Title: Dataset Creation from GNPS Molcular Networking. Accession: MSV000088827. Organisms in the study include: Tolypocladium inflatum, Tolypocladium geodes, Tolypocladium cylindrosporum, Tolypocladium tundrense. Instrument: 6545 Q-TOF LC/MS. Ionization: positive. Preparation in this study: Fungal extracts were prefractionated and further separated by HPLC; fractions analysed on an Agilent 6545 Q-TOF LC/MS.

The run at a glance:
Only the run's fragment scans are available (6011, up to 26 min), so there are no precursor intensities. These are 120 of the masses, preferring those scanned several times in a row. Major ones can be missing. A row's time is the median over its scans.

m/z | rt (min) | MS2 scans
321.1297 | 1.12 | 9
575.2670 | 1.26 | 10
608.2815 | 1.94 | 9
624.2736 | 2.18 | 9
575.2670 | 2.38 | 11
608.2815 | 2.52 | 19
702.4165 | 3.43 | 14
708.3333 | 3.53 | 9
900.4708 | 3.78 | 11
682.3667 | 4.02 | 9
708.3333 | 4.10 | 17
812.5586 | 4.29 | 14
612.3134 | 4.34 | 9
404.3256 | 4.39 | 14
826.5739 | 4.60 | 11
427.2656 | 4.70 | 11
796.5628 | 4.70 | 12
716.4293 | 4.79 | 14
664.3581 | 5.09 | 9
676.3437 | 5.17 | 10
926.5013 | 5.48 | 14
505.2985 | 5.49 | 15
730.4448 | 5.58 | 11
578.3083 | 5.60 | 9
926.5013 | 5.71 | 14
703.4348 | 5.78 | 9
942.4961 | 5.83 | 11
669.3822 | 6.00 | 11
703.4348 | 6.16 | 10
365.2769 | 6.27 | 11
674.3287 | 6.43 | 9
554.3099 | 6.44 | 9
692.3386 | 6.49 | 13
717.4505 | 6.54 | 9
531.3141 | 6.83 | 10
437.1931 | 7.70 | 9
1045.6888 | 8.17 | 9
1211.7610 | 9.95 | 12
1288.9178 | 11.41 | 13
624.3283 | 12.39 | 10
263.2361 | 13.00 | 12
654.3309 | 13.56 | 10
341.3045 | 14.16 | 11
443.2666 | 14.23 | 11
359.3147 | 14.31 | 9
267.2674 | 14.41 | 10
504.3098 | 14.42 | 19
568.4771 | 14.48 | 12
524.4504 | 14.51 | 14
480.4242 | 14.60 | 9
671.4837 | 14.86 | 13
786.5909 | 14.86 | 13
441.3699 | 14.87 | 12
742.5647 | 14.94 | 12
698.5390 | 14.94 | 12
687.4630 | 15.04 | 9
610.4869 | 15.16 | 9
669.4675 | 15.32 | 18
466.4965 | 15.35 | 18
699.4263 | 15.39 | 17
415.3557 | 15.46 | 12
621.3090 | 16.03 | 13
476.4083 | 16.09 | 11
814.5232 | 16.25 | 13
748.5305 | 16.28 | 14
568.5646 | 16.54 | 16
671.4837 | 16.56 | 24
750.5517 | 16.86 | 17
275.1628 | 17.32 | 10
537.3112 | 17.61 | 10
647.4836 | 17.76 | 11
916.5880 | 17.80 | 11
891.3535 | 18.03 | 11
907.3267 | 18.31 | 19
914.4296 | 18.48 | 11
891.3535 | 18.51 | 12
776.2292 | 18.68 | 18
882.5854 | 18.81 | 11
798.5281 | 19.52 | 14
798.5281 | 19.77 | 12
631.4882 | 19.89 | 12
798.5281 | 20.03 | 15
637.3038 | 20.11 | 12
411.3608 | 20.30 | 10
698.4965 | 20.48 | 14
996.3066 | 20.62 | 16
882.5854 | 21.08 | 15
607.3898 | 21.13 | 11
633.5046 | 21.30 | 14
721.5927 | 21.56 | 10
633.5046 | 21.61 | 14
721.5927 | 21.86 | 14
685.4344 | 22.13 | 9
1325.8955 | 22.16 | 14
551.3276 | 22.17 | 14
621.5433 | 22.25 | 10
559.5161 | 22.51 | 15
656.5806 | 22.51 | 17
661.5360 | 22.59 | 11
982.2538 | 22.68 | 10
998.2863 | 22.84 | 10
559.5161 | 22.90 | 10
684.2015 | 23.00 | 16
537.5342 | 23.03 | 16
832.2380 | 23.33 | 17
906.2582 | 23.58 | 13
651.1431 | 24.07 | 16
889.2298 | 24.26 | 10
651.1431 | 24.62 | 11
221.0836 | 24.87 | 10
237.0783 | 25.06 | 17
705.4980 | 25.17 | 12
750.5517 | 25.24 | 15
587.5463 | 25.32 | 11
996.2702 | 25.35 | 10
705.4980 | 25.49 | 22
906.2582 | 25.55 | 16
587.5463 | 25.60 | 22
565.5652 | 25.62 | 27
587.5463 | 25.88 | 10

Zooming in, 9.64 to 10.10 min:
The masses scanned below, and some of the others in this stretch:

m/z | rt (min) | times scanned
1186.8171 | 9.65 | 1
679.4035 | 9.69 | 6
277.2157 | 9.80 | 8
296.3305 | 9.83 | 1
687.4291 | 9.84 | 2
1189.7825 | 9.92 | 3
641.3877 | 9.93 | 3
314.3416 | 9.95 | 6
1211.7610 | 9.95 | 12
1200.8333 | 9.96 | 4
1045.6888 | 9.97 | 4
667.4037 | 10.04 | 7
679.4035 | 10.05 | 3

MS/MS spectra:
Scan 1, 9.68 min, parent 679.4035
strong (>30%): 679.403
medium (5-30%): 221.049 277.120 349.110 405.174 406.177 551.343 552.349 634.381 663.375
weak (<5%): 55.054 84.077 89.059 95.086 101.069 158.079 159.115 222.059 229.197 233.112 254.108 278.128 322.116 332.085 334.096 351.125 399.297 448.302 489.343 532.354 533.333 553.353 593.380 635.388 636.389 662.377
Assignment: Losses from the precursor: NH3 to 662.377, CH3NO to 634.381. By mass alone: 95.086 C7H11+, 89.059 C4H9O2+, 55.054 C4H7+. Commonly read as 89.059 (polyethylene glycol unit), though other structures fit. Formula candidates: C38H55N4O7+, score 0.13. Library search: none.

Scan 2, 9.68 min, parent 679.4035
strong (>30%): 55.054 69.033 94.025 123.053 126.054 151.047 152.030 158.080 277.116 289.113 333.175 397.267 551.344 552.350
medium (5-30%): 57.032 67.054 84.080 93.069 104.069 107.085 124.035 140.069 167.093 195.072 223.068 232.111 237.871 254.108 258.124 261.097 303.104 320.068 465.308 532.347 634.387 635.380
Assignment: By mass alone: 107.085 C8H11+, 84.080 C5H10N+, 67.054 C5H7+, 57.032 C3H5O+, 55.054 C4H7+. Commonly read as 84.080 (lysine or pipecolate immonium), though other structures fit. Formula: undetermined. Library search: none.

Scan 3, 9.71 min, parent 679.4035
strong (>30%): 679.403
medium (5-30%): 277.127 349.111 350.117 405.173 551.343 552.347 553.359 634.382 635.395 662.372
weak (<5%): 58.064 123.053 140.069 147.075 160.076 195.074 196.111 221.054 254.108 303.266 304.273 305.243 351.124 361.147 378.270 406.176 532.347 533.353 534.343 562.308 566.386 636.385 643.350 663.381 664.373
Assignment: Losses from the precursor: CH3NO to 634.382. By mass alone: 58.064 C3H8N+. Formula: undetermined. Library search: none.

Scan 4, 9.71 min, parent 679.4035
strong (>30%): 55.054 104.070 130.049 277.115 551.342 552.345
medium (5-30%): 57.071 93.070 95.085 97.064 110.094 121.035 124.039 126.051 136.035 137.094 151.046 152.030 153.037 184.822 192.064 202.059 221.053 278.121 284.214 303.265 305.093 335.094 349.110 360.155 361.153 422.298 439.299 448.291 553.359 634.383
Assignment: Losses from the precursor: CH3NO to 634.383. By mass alone: 104.070 C4H10NO2+, 95.085 C7H11+, 93.070 C7H9+, 57.071 C4H9+, 55.054 C4H7+. Formula: undetermined. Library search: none.

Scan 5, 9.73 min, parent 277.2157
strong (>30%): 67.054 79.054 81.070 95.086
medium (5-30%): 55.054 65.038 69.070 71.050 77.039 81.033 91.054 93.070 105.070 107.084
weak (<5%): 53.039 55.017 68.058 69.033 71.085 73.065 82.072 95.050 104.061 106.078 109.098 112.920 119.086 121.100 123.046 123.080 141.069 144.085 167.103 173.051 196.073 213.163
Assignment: Ion formula C18H29O2+; adduct and structure open. (p = 1.00).
Annotated peaks:
55.054 C4H7+
65.038 C5H5+
67.054 C5H7+
69.070 C5H9+
71.085 C5H11+
77.039 C6H5+
79.054 C6H7+
81.033 C5H5O+
81.070 C6H9+
91.054 C7H7+
93.070 C7H9+
95.086 C7H11+
105.070 C8H9+

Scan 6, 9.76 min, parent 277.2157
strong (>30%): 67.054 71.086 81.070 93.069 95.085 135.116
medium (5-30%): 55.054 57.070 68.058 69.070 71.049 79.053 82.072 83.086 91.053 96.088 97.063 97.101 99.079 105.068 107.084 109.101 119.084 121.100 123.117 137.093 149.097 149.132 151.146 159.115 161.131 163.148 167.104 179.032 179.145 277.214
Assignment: Ion formula C18H29O2+; adduct and structure open. (p = 1.00). Likely class: Fatty Acyls.
Annotated peaks:
55.054 C4H7+
57.070 C4H9+
67.054 C5H7+
69.070 C5H9+
71.049 C4H7O+
71.086 C5H11+
79.053 C6H7+
81.070 C6H9+
83.086 C6H11+
91.053 C7H7+
93.069 C7H9+
95.085 C7H11+
97.101 C7H13+
107.084 C8H11+
109.101 C8H13+
123.117 C9H15+
135.116 C10H15+
149.097 C10H13O+
149.132 C11H17+
161.131 C12H17+
163.148 C12H19+
277.214 C18H29O2+ (precursor)

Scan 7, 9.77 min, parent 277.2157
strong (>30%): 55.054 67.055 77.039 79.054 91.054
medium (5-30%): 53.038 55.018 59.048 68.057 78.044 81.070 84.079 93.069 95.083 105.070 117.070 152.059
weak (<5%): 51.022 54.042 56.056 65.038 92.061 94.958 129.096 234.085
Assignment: Likely formula C18H28O2 ([M+H]+, ion C18H29O2+). (p = 0.90). Likely class: Fatty Acyls.
Annotated peaks:
51.022 C4H3+
53.038 C4H5+
55.018 C3H3O+
55.054 C4H7+
59.048 C3H7O+
65.038 C5H5+
67.055 C5H7+
77.039 C6H5+
79.054 C6H7+
81.070 C6H9+
91.054 C7H7+
93.069 C7H9+
105.070 C8H9+
117.070 C9H9+

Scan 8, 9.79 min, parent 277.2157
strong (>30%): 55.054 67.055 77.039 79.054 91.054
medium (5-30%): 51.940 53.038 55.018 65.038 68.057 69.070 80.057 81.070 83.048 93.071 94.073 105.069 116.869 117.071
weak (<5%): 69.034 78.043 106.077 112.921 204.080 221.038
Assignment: Ion formula C18H29O2+; adduct and structure open. (p = 1.00).
Annotated peaks:
53.038 C4H5+
55.018 C3H3O+
55.054 C4H7+
65.038 C5H5+
67.055 C5H7+
69.034 C4H5O+
69.070 C5H9+
77.039 C6H5+
79.054 C6H7+
81.070 C6H9+
83.048 C5H7O+
91.054 C7H7+
93.071 C7H9+
105.069 C8H9+

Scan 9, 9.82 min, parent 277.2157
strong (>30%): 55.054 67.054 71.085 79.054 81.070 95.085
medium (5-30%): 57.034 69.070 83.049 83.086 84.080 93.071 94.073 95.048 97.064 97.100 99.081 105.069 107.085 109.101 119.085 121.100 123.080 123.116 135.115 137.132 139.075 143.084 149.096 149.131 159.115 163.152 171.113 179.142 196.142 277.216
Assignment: Ion formula C18H29O2+; adduct and structure open. (p = 1.00).
Annotated peaks:
55.054 C4H7+
57.034 C3H5O+
67.054 C5H7+
69.070 C5H9+
71.085 C5H11+
79.054 C6H7+
81.070 C6H9+
83.049 C5H7O+
83.086 C6H11+
93.071 C7H9+
95.085 C7H11+
97.064 C6H9O+
99.081 C6H11O+
105.069 C8H9+
107.085 C8H11+
109.101 C8H13+
119.085 C9H11+
121.100 C9H13+
123.080 C8H11O+
123.116 C9H15+
137.132 C10H17+
139.075 C8H11O2+
143.084 C11H11+
149.096 C10H13O+
179.142 C12H19O+ (loss of C6H10O)
277.216 C18H29O2+ (precursor)

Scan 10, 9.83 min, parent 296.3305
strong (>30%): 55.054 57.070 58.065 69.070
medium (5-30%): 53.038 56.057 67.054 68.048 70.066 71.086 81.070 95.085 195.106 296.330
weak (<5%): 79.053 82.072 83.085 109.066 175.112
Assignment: Best ion formula, uncertain: C20H42N+. (p = 0.81).
Annotated peaks:
53.038 C4H5+
55.054 C4H7+
57.070 C4H9+
58.065 C3H8N+
67.054 C5H7+
69.070 C5H9+
71.086 C5H11+
81.070 C6H9+
83.085 C6H11+
95.085 C7H11+
296.330 C20H42N+ (precursor)
Chance of each structure for C20H41N [M+H]+:
N,N-dimethyloctadec-9-en-1-amine, CCCCCCCCC=CCCCCCCCCN(C)C, p=0.13
something else, p=0.87

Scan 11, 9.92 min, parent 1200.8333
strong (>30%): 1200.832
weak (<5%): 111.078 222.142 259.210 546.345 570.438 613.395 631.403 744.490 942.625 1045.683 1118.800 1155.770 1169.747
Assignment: Likely formula C62H109N11O12 ([M+H]+, ion C62H110N11O12+). (p = 0.74). Likely class: Peptidomimetics.
Annotated peaks:
1045.683 C54H93N8O12+
1155.770 C60H103N10O12+ (loss of C2H7N)
1200.832 C62H110N11O12+ (precursor)
Chance of each structure:
CCC(=O)C=CCC(C)CC(NC(=O)C1CC(C)CN1C(=O)C=CC(C)CC)C(=O)NC(C(=O)NC(C)(C)C(=O)NC(CC(C)C)C(=O)NC(CC(C)C)C(=O)NC(C)(C)C(=O)NC(C)(C)C(=O)NCCC(=O)NC(C)CN(C)C)C(O)C(C)C as [M+H]+, p=0.14
Leucinostatin A, CCC(=O)CC(O)CC(C)CC(NC(=O)C1CC(C)CN1C(=O)C=CC(C)CC)C(=O)NC(C(=O)NC(C)(C)C(=O)NC(CC(C)C)C(=O)NC(CC(C)C)C(=O)NC(C)(C)C(=O)NC(C)(C)C(=O)NCCC(=O)NC(C)CN(C)C)C(O)C(C)C as [M+H-H2O]+, p=0.04
C=C(C)C1NC(=O)C(CC(C)C)N(C)C(=O)CN(C)C(=O)C(CC)NC(=O)C(C(O)C(C)CC=CC)N(C)C(=O)C(C(C)C)N(C)C(=O)C(CC(C)C)N(C)C(=O)C(CC(C)C)N(C)C(=O)C(C)NC(=O)C(C)NC(=O)C(CC(C)C)N(C)C1=O as [M+H]+, p=0.03
something else, p=0.79

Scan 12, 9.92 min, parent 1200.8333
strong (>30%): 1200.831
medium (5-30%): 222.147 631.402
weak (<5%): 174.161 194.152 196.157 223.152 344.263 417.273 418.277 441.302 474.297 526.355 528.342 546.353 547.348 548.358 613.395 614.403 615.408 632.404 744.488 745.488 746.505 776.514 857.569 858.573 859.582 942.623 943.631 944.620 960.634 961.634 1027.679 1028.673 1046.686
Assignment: Tentatively CCC(=O)C=CCC(C)CC(NC(=O)C1CC(C)CN1C(=O)C=CC(C)CC)C(=O)NC(C(=O)NC(C)(C)C(=O)NC(CC(C)C)C(=O)NC(CC(C)C)C(=O)NC(C)(C)C(=O)NC(C)(C)C(=O)NCCC(=O)NC(C)CN(C)C)C(O)C(C)C or a related isomer (C62H109N11O12, [M+H]+). (p = 0.51). Likely class: Peptidomimetics.
Annotated peaks:
194.152 C10H18N4+•
960.634 C50H86N7O11+
961.634 C49H85N8O11+
1028.673 C53H90N9O11+
1046.686 C53H92N9O12+
1200.831 C62H110N11O12+ (precursor)
Chance of each structure for C62H109N11O12 [M+H]+:
CCC(=O)C=CCC(C)CC(NC(=O)C1CC(C)CN1C(=O)C=CC(C)CC)C(=O)NC(C(=O)NC(C)(C)C(=O)NC(CC(C)C)C(=O)NC(CC(C)C)C(=O)NC(C)(C)C(=O)NC(C)(C)C(=O)NCCC(=O)NC(C)CN(C)C)C(O)C(C)C, p=0.18
something else, p=0.82

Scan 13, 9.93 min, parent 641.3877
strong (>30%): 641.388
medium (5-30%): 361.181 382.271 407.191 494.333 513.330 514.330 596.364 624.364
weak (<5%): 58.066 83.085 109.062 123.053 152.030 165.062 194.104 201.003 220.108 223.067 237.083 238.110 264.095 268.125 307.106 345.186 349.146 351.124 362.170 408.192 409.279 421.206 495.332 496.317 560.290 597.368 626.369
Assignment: Losses from the precursor: NH3 to 624.364, CH3NO to 596.364, C6H10O4 to 495.332. By mass alone: 83.085 C6H11+. Formula candidates: C33H54N4NaO7+, score 0.12. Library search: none.

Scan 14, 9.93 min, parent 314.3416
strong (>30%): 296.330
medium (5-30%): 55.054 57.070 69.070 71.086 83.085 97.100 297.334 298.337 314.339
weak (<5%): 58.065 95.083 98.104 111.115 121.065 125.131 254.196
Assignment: Likely the lipid SPB 20:0;O (C20H43NO, [M+H]+). (p = 0.77).
Annotated peaks:
55.054 C4H7+
57.070 C4H9+
69.070 C5H9+
71.086 C5H11+
83.085 C6H11+
97.100 C7H13+
296.330 C20H42N+ (loss of H2O)
314.339 C20H44NO+ (precursor)

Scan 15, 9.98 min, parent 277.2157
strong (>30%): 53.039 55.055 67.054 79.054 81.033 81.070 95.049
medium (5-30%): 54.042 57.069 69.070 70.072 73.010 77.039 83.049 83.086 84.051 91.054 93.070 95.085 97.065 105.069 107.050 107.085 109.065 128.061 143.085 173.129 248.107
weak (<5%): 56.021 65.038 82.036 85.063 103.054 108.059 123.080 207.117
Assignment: Likely formula C18H28O2 ([M+H]+, ion C18H29O2+). (p = 0.86).
Annotated peaks:
53.039 C4H5+
55.055 C4H7+
57.069 C4H9+
67.054 C5H7+
69.070 C5H9+
77.039 C6H5+
79.054 C6H7+
81.033 C5H5O+
81.070 C6H9+
83.049 C5H7O+
83.086 C6H11+
91.054 C7H7+
93.070 C7H9+
95.049 C6H7O+
95.085 C7H11+
97.065 C6H9O+
107.050 C7H7O+
107.085 C8H11+
109.065 C7H9O+
143.085 C11H11+

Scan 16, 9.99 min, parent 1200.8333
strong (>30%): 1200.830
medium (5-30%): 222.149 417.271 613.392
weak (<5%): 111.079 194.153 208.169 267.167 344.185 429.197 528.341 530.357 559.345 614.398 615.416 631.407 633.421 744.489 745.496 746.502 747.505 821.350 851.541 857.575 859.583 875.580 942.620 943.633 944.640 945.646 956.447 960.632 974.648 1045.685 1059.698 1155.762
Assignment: Likely formula C62H109N11O12 ([M+H]+, ion C62H110N11O12+). (p = 0.82). Likely class: Peptidomimetics.
Annotated peaks:
194.153 C12H20NO+
208.169 C13H22NO+
222.149 C13H20NO2+
974.648 C51H88N7O11+
1045.685 C54H93N8O12+
1200.830 C62H110N11O12+ (precursor)
Chance of each structure:
Leucinostatin A, CCC(=O)CC(O)CC(C)CC(NC(=O)C1CC(C)CN1C(=O)C=CC(C)CC)C(=O)NC(C(=O)NC(C)(C)C(=O)NC(CC(C)C)C(=O)NC(CC(C)C)C(=O)NC(C)(C)C(=O)NC(C)(C)C(=O)NCCC(=O)NC(C)CN(C)C)C(O)C(C)C as [M+H-H2O]+, p=0.15
CCC(=O)C=CCC(C)CC(NC(=O)C1CC(C)CN1C(=O)C=CC(C)CC)C(=O)NC(C(=O)NC(C)(C)C(=O)NC(CC(C)C)C(=O)NC(CC(C)C)C(=O)NC(C)(C)C(=O)NC(C)(C)C(=O)NCCC(=O)NC(C)CN(C)C)C(O)C(C)C as [M+H]+, p=0.12
something else, p=0.73

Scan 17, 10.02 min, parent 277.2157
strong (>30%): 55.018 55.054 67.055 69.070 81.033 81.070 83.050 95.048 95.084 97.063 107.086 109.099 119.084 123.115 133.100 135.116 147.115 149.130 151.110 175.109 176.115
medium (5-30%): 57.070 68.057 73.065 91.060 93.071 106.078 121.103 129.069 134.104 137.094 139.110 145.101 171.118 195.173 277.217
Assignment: Ion formula C18H29O2+; adduct and structure open. (p = 0.99).
Annotated peaks:
55.018 C3H3O+
55.054 C4H7+
57.070 C4H9+
67.055 C5H7+
69.070 C5H9+
73.065 C4H9O+
81.033 C5H5O+
81.070 C6H9+
83.050 C5H7O+
95.048 C6H7O+
106.078 C8H10+•
107.086 C8H11+
129.069 C10H9+
133.100 C10H13+
135.116 C10H15+
145.101 C11H13+
195.173 C13H23O+ (loss of C5H6O)
277.217 C18H29O2+ (precursor)

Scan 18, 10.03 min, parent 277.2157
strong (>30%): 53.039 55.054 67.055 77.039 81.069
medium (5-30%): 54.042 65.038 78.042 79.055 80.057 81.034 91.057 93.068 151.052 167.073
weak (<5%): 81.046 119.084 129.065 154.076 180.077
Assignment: Ion formula C18H29O2+; adduct and structure open. This scan alone may not settle the call. (p = 0.97).
Annotated peaks:
53.039 C4H5+
55.054 C4H7+
65.038 C5H5+
67.055 C5H7+
77.039 C6H5+
81.034 C5H5O+

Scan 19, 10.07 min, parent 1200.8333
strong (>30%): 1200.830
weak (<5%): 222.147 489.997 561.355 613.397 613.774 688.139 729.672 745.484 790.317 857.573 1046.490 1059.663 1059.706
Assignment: Likely formula C62H109N11O12 ([M+H]+, ion C62H110N11O12+). (p = 0.74).
Annotated peaks:
222.147 C9H16N7+
1059.663 C52H89N11O12+•
1200.830 C62H110N11O12+ (precursor)
Chance of each structure for C62H109N11O12 [M+H]+:
C=C(C)C1NC(=O)C(CC(C)C)N(C)C(=O)CN(C)C(=O)C(CC)NC(=O)C(C(O)C(C)CC=CC)N(C)C(=O)C(C(C)C)N(C)C(=O)C(CC(C)C)N(C)C(=O)C(CC(C)C)N(C)C(=O)C(C)NC(=O)C(C)NC(=O)C(CC(C)C)N(C)C1=O, p=0.07
CCC(=O)C=CCC(C)CC(NC(=O)C1CC(C)CN1C(=O)C=CC(C)CC)C(=O)NC(C(=O)NC(C)(C)C(=O)NC(CC(C)C)C(=O)NC(CC(C)C)C(=O)NC(C)(C)C(=O)NC(C)(C)C(=O)NCCC(=O)NC(C)CN(C)C)C(O)C(C)C, p=0.06
CCC1NC(=O)C(C2OCC=CCC2C)N(C)C(=O)C(C(C)C)N(C)C(=O)C(CC(C)C)N(C)C(=O)C(CC(C)C)N(C)C(=O)C(C)NC(=O)C(C)NC(=O)C(CC(C)C)N(C)C(=O)C(C(C)C)NC(=O)C(CC(C)C)N(C)C(=O)CN(C)C1=O, p=0.04
C=CC=CCC(C)C(O)C1C(=O)NC(CC)C(=O)N(C)CC(=O)N(C)C(CCC)C(=O)NC(C(C)C)C(=O)N(C)C(CC(C)C)C(=O)NC(C)C(=O)NC(C)C(=O)N(C)C(CC(C)C)C(=O)N(C)C(CC(C)C)C(=O)N(C)C(C(C)C)C(=O)N1C, p=0.04
C=C(CC)C1C(=O)NC(C(C)C)C(=O)N(C)C(CC(C)C)C(=O)NC(C)C(=O)NC(C)C(=O)N(C)C(CC(C)C)C(=O)N(C)C(CC(C)C)C(=O)N(C)C(C(C)C)C(=O)N(C)C(C(O)C(C)CC=CC)C(=O)NC(CC)C(=O)N(C)CC(=O)N1C, p=0.03
something else, p=0.76

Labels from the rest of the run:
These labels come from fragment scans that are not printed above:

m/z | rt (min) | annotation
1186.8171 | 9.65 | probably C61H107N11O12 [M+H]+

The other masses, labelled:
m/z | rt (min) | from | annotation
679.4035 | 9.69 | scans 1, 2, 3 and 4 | no label
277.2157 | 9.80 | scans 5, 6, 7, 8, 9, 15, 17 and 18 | probably C18H28O2 [M+H]+
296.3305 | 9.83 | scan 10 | tentatively C20H42N+
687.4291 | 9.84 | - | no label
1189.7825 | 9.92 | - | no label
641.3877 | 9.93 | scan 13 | no label
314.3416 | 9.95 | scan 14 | likely SPB 20:0;O, C20H43NO [M+H]+
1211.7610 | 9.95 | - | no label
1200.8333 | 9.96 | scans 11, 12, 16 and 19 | tentatively CCC(=O)C=CCC(C)CC(NC(=O)C1CC(C)CN1C(=O)C=CC(C)CC)C(=O)NC(C(=O)NC(C)(C)C(=O)NC(CC(C)C)C(=O)NC(CC(C)C)C(=O)NC(C)(C)C(=O)NC(C)(C)C(=O)NCCC(=O)NC(C)CN(C)C)C(O)C(C)C or an isomer, C62H109N11O12 [M+H]+
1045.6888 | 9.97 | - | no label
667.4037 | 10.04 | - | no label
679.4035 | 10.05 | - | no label